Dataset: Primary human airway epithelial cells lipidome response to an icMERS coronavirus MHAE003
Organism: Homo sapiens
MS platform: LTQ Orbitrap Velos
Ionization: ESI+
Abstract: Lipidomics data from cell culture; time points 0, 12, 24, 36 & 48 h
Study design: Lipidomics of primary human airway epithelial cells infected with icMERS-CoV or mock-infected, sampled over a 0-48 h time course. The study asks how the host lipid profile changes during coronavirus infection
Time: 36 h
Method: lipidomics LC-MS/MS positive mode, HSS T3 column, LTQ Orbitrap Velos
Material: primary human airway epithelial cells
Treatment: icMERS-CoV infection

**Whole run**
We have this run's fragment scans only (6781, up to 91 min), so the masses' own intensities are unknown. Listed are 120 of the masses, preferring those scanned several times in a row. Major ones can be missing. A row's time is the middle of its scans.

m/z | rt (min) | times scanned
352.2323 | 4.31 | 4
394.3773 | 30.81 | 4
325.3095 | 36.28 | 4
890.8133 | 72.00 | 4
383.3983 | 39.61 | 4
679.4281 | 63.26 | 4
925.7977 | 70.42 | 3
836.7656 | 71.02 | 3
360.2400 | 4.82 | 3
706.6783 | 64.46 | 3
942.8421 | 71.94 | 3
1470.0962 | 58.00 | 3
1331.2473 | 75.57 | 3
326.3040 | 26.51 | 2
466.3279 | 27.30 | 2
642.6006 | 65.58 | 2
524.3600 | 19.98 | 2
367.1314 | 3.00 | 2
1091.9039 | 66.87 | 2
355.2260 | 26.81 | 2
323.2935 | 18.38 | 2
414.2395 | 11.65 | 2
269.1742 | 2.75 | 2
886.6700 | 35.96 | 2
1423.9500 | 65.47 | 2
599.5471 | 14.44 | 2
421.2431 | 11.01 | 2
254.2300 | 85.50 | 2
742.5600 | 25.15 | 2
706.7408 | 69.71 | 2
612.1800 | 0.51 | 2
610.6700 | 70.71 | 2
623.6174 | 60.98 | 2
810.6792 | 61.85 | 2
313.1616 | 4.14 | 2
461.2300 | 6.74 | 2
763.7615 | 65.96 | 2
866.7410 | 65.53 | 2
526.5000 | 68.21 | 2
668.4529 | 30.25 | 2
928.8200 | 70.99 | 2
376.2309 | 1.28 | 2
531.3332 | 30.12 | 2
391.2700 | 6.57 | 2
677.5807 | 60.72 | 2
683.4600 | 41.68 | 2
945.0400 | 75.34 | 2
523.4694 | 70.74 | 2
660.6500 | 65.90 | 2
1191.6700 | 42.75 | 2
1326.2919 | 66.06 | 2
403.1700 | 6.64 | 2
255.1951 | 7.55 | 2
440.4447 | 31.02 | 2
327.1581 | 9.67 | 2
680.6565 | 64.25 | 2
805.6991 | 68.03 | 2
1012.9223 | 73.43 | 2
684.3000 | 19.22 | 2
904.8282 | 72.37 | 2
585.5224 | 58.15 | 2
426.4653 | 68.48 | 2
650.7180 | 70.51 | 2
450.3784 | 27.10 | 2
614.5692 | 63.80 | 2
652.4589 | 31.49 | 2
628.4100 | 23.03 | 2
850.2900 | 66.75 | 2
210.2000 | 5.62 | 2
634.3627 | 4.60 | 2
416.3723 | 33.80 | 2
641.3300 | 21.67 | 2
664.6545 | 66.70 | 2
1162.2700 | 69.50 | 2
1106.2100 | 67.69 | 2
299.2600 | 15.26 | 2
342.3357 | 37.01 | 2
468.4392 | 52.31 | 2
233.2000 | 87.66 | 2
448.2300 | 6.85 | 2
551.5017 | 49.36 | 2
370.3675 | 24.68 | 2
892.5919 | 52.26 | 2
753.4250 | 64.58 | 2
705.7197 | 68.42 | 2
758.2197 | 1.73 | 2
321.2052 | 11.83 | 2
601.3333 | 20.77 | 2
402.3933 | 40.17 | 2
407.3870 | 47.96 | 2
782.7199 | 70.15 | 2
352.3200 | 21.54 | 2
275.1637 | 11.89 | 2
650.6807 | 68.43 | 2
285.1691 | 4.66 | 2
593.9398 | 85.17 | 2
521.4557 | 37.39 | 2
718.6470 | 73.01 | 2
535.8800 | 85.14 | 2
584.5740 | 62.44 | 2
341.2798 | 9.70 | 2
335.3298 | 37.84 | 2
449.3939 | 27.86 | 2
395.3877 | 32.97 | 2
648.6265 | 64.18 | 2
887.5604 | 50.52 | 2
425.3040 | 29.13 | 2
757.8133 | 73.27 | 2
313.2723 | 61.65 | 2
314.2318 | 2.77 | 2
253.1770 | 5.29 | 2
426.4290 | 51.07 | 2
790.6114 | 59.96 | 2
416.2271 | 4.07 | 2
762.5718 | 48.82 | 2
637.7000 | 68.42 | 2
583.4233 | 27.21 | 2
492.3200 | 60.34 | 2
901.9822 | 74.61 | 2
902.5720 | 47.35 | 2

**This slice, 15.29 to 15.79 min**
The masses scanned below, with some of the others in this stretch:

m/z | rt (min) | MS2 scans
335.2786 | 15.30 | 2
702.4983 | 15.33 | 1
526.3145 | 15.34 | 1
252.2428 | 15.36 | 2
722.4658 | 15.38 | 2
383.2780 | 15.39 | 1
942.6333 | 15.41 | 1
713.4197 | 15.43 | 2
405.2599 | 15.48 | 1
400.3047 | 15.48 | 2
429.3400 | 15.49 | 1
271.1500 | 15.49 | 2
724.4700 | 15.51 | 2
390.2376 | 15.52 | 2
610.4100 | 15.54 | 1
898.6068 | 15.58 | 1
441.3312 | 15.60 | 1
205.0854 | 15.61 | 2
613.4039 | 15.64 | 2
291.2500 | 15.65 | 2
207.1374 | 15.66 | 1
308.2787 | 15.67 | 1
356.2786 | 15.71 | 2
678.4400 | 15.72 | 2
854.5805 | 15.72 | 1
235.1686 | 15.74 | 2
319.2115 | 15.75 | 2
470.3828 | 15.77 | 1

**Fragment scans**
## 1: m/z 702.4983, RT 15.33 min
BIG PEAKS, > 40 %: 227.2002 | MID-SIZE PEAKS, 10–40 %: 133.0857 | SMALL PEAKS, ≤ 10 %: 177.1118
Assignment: [M+NH4]+ of C34H68O13; probably CCCCCCCCCCCC(=O)OCCOCCOCCOCCOCCOCCOCCOCCOCCOCCOCCO or a near isomer. Class: Fatty Acyls.
Peak assignments: 133.0857 C6H13O3+; 227.2002 C14H27O2+

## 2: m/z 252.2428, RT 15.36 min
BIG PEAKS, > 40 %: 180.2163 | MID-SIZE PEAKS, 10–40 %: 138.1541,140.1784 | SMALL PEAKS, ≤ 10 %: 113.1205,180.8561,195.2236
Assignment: Ion formula C15H30N3+; adduct and structure open. This scan alone may not settle the call. Some main peaks are unassigned, so the spectrum may be mixed.

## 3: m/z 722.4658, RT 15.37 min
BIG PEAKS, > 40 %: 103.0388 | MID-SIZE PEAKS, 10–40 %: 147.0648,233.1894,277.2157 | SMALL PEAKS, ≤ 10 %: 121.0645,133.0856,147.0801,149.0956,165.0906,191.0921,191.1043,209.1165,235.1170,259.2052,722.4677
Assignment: Tentatively CC(C)(C)CC(C)(C)c1ccc(OCCOCCOCCOCCOCCOCCOCCOCCOCCOCCOCC(=O)O)cc1 (C36H64O13, [M+NH4]+).
Structure candidates for C36H64O13 [M+NH4]+, most likely first: CC(C)(C)CC(C)(C)c1ccc(OCCOCCOCCOCCOCCOCCOCCOCCOCCOCCOCC(=O)O)cc1: 54%; CCCCCCCCc1ccc(OCCOCCOCCOCCOCCOCCOCCOCCOCCOCCOCC(=O)O)cc1: 14%; something else: 32%
Peak assignments: 103.0388 C4H7O3+; 121.0645 C8H9O+; 133.0856 C6H13O3+; 147.0648 C6H11O4+; 147.0801 C10H11O+; 165.0906 C10H13O2+; 233.1894 C16H25O+; 235.1170 C10H19O6+; 277.2157 C18H29O2+; 722.4677 C36H68NO13+ (precursor)

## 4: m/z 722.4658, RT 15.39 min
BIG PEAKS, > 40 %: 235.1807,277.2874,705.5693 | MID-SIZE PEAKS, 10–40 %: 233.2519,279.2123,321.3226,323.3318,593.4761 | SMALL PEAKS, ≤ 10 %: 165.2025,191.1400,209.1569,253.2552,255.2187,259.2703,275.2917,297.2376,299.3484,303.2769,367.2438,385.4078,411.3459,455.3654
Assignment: Ion formula C36H68NO13+; adduct and structure open. This scan alone may not settle the call. Some main peaks are unassigned, so the spectrum may be mixed.

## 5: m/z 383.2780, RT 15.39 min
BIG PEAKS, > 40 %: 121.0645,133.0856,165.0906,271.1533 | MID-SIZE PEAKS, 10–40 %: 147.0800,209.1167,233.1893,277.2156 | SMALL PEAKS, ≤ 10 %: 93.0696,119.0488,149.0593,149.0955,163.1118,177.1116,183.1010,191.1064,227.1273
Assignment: Likely Triton X-45(n=4), CC(C)(C)CC(C)(C)c1ccc(OCCOCCOCCOCCO)cc1 (C22H38O5, [M+H]+).
Structure candidates for C22H38O5 [M+H]+, most likely first: Triton X-45(n=4), CC(C)(C)CC(C)(C)c1ccc(OCCOCCOCCOCCO)cc1: 75%; something else: 25%
Peak assignments: 93.0696 C7H9+; 121.0645 C8H9O+; 147.0800 C10H11O+; 149.0593 C9H9O2+; 165.0906 C10H13O2+; 183.1010 C10H15O3+; 191.1064 C12H15O2+; 209.1167 C12H17O3+; 227.1273 C12H19O4+; 233.1893 C16H25O+; 271.1533 C14H23O5+; 277.2156 C18H29O2+

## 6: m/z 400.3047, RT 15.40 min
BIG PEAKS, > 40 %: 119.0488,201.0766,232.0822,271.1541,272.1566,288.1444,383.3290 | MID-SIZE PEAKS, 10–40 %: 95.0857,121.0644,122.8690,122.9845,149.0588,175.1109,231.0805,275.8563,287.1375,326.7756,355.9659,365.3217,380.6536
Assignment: Tentative composition C22H42NO5+. This scan alone may not settle the call. Some main peaks are unassigned, so the spectrum may be mixed.

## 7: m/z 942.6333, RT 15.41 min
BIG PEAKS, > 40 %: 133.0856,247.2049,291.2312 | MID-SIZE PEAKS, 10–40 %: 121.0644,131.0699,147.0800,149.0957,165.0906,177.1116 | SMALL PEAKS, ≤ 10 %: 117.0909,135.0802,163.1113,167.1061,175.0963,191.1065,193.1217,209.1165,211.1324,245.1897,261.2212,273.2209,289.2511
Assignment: [M+NH4]+ of C47H88O17; a weak lead is CCCCCCCCCc1ccc(OCCOCCOCCOCCOCCOCCOCCOCCOCCOCCOCCOCCOCCOCCOCCOCCO)cc1 or something close to it.
Structure candidates for C47H88O17 [M+NH4]+, most likely first: CCCCCCCCCc1ccc(OCCOCCOCCOCCOCCOCCOCCOCCOCCOCCOCCOCCOCCOCCOCCOCCO)cc1: 19%; CCCCCC(C)(CC)c1ccc(OCCOCCOCCOCCOCCOCCOCCOCCOCCOCCOCCOCCOCCOCCOCCOCCO)cc1: 5%; CCCCCCC(C)(C)c1ccc(OCCOCCOCCOCCOCCOCCOCCOCCOCCOCCOCCOCCOCCOCCOCCOCCO)cc1: 4%; CCCC(C)(CC(C)C)c1ccc(OCCOCCOCCOCCOCCOCCOCCOCCOCCOCCOCCOCCOCCOCCOCCOCCO)cc1: 3%; something else: 69%
Peak assignments: 117.0909 C6H13O2+; 121.0644 C8H9O+; 131.0699 C6H11O3+; 133.0856 C6H13O3+; 135.0802 C9H11O+; 147.0800 C10H11O+; 149.0957 C10H13O+; 163.1113 C11H15O+; 165.0906 C10H13O2+; 175.0963 C8H15O4+; 177.1116 C8H17O4+; 191.1065 C12H15O2+; 193.1217 C12H17O2+; 209.1165 C12H17O3+; 247.2049 C17H27O+; 273.2209 C19H29O+; 291.2312 C19H31O2+

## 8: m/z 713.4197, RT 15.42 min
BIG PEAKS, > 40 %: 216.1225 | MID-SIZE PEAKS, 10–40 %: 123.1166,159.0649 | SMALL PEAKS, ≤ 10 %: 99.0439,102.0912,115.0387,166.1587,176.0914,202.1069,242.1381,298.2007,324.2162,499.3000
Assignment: Tentative composition C36H61N2O12+.
Peak assignments: 115.0387 C5H7O3+; 123.1166 C9H15+; 159.0649 C7H11O4+; 216.1225 C10H18NO4+; 242.1381 C12H20NO4+; 298.2007 C16H28NO4+

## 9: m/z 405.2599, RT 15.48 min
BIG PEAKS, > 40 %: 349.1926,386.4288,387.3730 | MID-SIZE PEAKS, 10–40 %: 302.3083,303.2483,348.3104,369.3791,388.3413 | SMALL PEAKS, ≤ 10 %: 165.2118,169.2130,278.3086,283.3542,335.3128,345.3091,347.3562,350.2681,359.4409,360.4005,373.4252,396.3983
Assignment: Ion formula C22H38NaO5+; adduct and structure open. This ion alone may not settle the call.

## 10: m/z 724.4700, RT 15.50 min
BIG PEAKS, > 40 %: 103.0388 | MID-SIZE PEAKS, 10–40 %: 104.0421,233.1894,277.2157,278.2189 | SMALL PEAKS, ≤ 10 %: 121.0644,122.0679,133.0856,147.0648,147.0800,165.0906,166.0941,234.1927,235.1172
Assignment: Tentative composition C36H68NO13+. The selected precursor is its M+2 isotope peak.

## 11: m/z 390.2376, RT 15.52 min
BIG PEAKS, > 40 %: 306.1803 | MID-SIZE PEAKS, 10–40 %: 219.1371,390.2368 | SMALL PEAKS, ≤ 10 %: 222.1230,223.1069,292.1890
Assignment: Likely formula C21H31N3O4 ([M+H]+, ion C21H32N3O4+).
Peak assignments: 219.1371 C14H19O2+; 222.1230 C11H16N3O2+; 223.1069 C11H15N2O3+; 306.1803 C16H24N3O3+; 390.2368 C21H32N3O4+ (precursor)

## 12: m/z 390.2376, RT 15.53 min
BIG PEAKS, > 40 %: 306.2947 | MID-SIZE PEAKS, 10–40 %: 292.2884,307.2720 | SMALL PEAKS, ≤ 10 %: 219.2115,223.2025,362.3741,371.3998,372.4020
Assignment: Ion formula C21H32N3O4+; adduct and structure open. This scan alone may not settle the call. Some main peaks are unassigned, so the spectrum may be mixed.

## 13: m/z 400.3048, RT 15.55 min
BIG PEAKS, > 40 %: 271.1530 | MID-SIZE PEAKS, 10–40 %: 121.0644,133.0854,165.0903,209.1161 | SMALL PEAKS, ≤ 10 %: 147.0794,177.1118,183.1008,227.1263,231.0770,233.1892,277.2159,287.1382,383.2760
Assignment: Ion formula C22H42NO5+; adduct and structure open.
Peak assignments: 121.0644 C8H9O+; 165.0903 C10H13O2+; 209.1161 C12H17O3+; 271.1530 C14H23O5+

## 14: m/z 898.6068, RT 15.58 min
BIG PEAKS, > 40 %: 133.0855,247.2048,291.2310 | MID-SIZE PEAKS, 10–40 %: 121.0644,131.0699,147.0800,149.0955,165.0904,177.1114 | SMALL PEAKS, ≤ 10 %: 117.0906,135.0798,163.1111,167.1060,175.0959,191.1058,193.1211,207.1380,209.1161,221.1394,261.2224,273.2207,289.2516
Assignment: [M+NH4]+ of C45H84O16; a weak lead is CCCCCCCCCc1ccc(OCCOCCOCCOCCOCCOCCOCCOCCOCCOCCOCCOCCOCCOCCOCCO)cc1 or something close to it.
Structure candidates for C45H84O16 [M+NH4]+, most likely first: CCCCCCCCCc1ccc(OCCOCCOCCOCCOCCOCCOCCOCCOCCOCCOCCOCCOCCOCCOCCO)cc1: 25%; CCCCCC(C)(CC)c1ccc(OCCOCCOCCOCCOCCOCCOCCOCCOCCOCCOCCOCCOCCOCCOCCO)cc1: 4%; something else: 71%
Peak assignments: 117.0906 C6H13O2+; 121.0644 C8H9O+; 131.0699 C6H11O3+; 133.0855 C6H13O3+; 135.0798 C9H11O+; 147.0800 C10H11O+; 149.0955 C10H13O+; 163.1111 C11H15O+; 165.0904 C10H13O2+; 175.0959 C8H15O4+; 177.1114 C8H17O4+; 191.1058 C12H15O2+; 193.1211 C12H17O2+; 209.1161 C12H17O3+; 247.2048 C17H27O+; 273.2207 C19H29O+; 291.2310 C19H31O2+

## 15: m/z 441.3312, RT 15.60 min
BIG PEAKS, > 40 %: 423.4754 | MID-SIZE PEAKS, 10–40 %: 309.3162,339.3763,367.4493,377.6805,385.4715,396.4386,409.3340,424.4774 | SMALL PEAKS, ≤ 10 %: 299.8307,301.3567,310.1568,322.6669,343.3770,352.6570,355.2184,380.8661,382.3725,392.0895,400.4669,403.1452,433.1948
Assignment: Ion formula C24H45N2O5+; adduct and structure open. This ion alone may not settle the call. Some main peaks are unassigned, so the spectrum may be mixed.

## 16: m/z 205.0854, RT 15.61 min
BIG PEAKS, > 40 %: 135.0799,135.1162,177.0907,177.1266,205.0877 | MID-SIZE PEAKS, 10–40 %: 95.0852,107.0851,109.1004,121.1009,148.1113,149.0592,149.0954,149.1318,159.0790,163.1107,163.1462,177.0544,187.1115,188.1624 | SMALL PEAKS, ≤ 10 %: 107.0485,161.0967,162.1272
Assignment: Ion formula C12H13O3+; adduct and structure open.

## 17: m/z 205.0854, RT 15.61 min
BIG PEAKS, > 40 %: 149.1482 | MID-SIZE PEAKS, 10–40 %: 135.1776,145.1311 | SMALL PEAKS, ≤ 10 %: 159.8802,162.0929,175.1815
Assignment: Ion formula C12H13O3+; adduct and structure open. This scan alone may not settle the call. Some main peaks are unassigned, so the spectrum may be mixed.

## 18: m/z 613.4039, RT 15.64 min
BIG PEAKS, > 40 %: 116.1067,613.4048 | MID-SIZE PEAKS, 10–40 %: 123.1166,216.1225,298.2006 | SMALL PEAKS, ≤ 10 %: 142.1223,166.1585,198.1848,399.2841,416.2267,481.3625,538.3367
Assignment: Likely formula C32H56N2O9 ([M+H]+, ion C32H57N2O9+).
Peak assignments: 116.1067 C6H14NO+; 123.1166 C9H15+; 142.1223 C8H16NO+; 198.1848 C12H24NO+; 216.1225 C10H18NO4+; 298.2006 C16H28NO4+; 399.2841 C21H39N2O5+; 538.3367 C29H48NO8+; 613.4048 C32H57N2O9+ (precursor)

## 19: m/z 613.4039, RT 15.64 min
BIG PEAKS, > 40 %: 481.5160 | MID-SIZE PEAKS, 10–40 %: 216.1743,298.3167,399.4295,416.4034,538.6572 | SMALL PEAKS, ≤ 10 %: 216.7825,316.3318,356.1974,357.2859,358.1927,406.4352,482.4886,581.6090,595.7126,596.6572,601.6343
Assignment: Tentative composition C32H57N2O9+. This scan alone may not settle the call. Some main peaks are unassigned, so the spectrum may be mixed.

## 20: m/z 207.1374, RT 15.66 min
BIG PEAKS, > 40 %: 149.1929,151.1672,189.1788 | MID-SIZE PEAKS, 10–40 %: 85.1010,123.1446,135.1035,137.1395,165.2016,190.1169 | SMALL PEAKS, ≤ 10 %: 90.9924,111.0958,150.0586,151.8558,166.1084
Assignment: Tentative composition C13H19O2+. This scan alone may not settle the call. Some main peaks are unassigned, so the spectrum may be mixed.

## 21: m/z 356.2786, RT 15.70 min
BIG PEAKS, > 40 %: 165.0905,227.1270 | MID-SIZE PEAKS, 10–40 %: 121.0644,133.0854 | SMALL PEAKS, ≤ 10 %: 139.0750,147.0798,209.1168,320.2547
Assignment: Tentatively CC(C)(C)CC(C)(C)c1ccc(OCCOCCOCCO)cc1 (C20H34O4, [M+NH4]+).
Structure candidates for C20H34O4 [M+NH4]+, most likely first: CC(C)(C)CC(C)(C)c1ccc(OCCOCCOCCO)cc1: 65%; CCCCCC(C)(C)c1ccc(OCCOCCOCCO)cc1: 6%; something else: 29%
Peak assignments: 121.0644 C8H9O+; 139.0750 C8H11O2+; 165.0905 C10H13O2+; 227.1270 C12H19O4+

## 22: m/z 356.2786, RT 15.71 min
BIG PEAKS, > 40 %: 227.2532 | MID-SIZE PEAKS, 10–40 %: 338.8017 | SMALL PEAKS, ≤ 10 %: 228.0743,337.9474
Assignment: Tentative composition C20H38NO4+. Some main peaks are unassigned, so the spectrum may be mixed.

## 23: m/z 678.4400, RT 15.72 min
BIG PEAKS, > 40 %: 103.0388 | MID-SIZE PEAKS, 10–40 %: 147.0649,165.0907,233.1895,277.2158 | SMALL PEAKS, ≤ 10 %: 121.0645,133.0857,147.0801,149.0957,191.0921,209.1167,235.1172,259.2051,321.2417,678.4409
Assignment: Likely formula C34H60O12 ([M+NH4]+, ion C34H64NO12+).
Structure candidates for C34H60O12 [M+NH4]+, most likely first: CC(C)(C)CC(C)(C)c1ccc(OCCOCCOCCOCCOCCOCCOCCOCCOCCOCC(=O)O)cc1 (in silico): 14%; CCCCCCCCc1ccc(OCCOCCOCCOCCOCCOCCOCCOCCOCCOCC(=O)O)cc1: 14%; something else: 72%
Peak assignments: 103.0388 C4H7O3+; 121.0645 C8H9O+; 133.0857 C6H13O3+; 147.0649 C6H11O4+; 147.0801 C10H11O+; 165.0907 C10H13O2+; 233.1895 C16H25O+; 235.1172 C10H19O6+; 277.2158 C18H29O2+; 678.4409 C34H64NO12+ (precursor)

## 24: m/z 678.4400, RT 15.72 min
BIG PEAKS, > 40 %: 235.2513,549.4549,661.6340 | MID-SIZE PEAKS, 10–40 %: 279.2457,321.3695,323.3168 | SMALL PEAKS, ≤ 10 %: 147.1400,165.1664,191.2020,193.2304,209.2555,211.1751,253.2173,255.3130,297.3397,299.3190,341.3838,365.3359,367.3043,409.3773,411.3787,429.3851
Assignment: Ion formula C34H64NO12+; adduct and structure open. This scan alone may not settle the call. Some main peaks are unassigned, so the spectrum may be mixed.

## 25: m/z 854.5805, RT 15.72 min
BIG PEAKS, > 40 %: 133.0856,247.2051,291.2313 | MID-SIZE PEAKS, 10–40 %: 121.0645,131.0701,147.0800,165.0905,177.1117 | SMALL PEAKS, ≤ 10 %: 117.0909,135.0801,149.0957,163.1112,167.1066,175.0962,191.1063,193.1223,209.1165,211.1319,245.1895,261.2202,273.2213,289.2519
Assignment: [M+NH4]+ of C43H80O15; a weak lead is CCCCCCCCCc1ccc(OCCOCCOCCOCCOCCOCCOCCOCCOCCOCCOCCOCCOCCOCCO)cc1 or something close to it. Class: Phenol ethers.
Structure candidates for C43H80O15 [M+NH4]+, most likely first: CCCCCCCCCc1ccc(OCCOCCOCCOCCOCCOCCOCCOCCOCCOCCOCCOCCOCCOCCO)cc1: 23%; CCC(C)CCC(CC)c1ccc(OCCOCCOCCOCCOCCOCCOCCOCCOCCOCCOCCOCCOCCOCCO)cc1: 4%; CCCCCCC(C)(C)c1ccc(OCCOCCOCCOCCOCCOCCOCCOCCOCCOCCOCCOCCOCCOCCO)cc1: 3%; something else: 70%
Peak assignments: 117.0909 C6H13O2+; 121.0645 C8H9O+; 131.0701 C6H11O3+; 133.0856 C6H13O3+; 147.0800 C10H11O+; 149.0957 C10H13O+; 163.1112 C11H15O+; 165.0905 C10H13O2+; 175.0962 C8H15O4+; 177.1117 C8H17O4+; 191.1063 C12H15O2+; 209.1165 C12H17O3+; 247.2051 C17H27O+; 273.2213 C19H29O+; 289.2519 C20H33O+; 291.2313 C19H31O2+

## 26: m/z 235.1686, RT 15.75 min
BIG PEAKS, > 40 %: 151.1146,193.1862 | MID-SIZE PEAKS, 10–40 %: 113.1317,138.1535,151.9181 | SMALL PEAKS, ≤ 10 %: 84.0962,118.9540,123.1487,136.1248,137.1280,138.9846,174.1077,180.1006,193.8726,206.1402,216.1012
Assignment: Tentative composition C15H23O2+. This scan alone may not settle the call. Some main peaks are unassigned, so the spectrum may be mixed.

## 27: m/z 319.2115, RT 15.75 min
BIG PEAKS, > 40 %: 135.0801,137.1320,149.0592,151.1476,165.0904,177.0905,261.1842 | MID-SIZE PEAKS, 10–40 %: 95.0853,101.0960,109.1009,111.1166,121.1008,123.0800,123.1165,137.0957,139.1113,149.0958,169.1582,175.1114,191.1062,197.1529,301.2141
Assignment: Small ions: 151.1476 C11H19+, 137.1320 C10H17+, 123.1165 C9H15+, 111.1166 C8H15+, 109.1009 C8H13+, 95.0853 C7H11+. Ranked ion formulas (unconfirmed): C17H27N4O2+, score 0.20. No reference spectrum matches.

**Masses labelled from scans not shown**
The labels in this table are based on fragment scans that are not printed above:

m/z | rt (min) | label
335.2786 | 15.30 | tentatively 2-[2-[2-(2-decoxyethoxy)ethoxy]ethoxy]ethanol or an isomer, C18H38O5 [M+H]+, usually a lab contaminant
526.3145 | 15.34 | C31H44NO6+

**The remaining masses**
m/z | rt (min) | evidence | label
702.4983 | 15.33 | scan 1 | likely CCCCCCCCCCCC(=O)OCCOCCOCCOCCOCCOCCOCCOCCOCCOCCOCCO or an isomer, C34H68O13 [M+NH4]+, usually a lab contaminant
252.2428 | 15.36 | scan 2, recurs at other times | probably C15H30N3+ (the spectrum may be mixed) (perhaps background, or a peak's tail)
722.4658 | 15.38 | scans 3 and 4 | tentatively CC(C)(C)CC(C)(C)c1ccc(OCCOCCOCCOCCOCCOCCOCCOCCOCCOCCOCC(=O)O)cc1, C36H64O13 [M+NH4]+, usually a lab contaminant
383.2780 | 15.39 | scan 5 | likely Triton X-45(n=4), C22H38O5 [M+H]+, usually a lab contaminant
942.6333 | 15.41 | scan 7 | tentatively CCCCCCCCCc1ccc(OCCOCCOCCOCCOCCOCCOCCOCCOCCOCCOCCOCCOCCOCCOCCOCCO)cc1 or an isomer, C47H88O17 [M+NH4]+, usually a lab contaminant
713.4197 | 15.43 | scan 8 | tentatively C36H61N2O12+
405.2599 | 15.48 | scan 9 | probably C22H38NaO5+
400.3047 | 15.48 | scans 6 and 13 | tentatively C22H42NO5+ (the spectrum may be mixed)
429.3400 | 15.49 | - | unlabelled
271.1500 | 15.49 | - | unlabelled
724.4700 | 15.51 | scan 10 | perhaps an isotope peak of C36H68NO13+
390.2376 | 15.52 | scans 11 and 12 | probably C21H31N3O4 [M+H]+
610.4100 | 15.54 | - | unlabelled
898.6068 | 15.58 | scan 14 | tentatively CCCCCCCCCc1ccc(OCCOCCOCCOCCOCCOCCOCCOCCOCCOCCOCCOCCOCCOCCOCCO)cc1 or an isomer, C45H84O16 [M+NH4]+, usually a lab contaminant
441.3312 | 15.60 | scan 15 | probably C24H45N2O5+ (the spectrum may be mixed)
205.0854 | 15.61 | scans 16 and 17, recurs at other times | probably C12H13O3+ (perhaps background, or a peak's tail)
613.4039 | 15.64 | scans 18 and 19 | probably C32H56N2O9 [M+H]+
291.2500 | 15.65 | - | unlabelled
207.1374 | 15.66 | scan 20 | tentatively C13H19O2+ (the spectrum may be mixed)
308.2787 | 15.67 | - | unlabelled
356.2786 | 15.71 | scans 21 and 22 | tentatively CC(C)(C)CC(C)(C)c1ccc(OCCOCCOCCO)cc1, C20H34O4 [M+NH4]+, usually a lab contaminant
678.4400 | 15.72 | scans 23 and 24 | probably C34H60O12 [M+NH4]+, in a PEG-type series, so probably a contaminant
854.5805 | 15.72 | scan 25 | tentatively CCCCCCCCCc1ccc(OCCOCCOCCOCCOCCOCCOCCOCCOCCOCCOCCOCCOCCOCCO)cc1 or an isomer, C43H80O15 [M+NH4]+, usually a lab contaminant
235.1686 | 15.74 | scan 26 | tentatively C15H23O2+ (the spectrum may be mixed)
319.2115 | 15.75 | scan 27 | unlabelled
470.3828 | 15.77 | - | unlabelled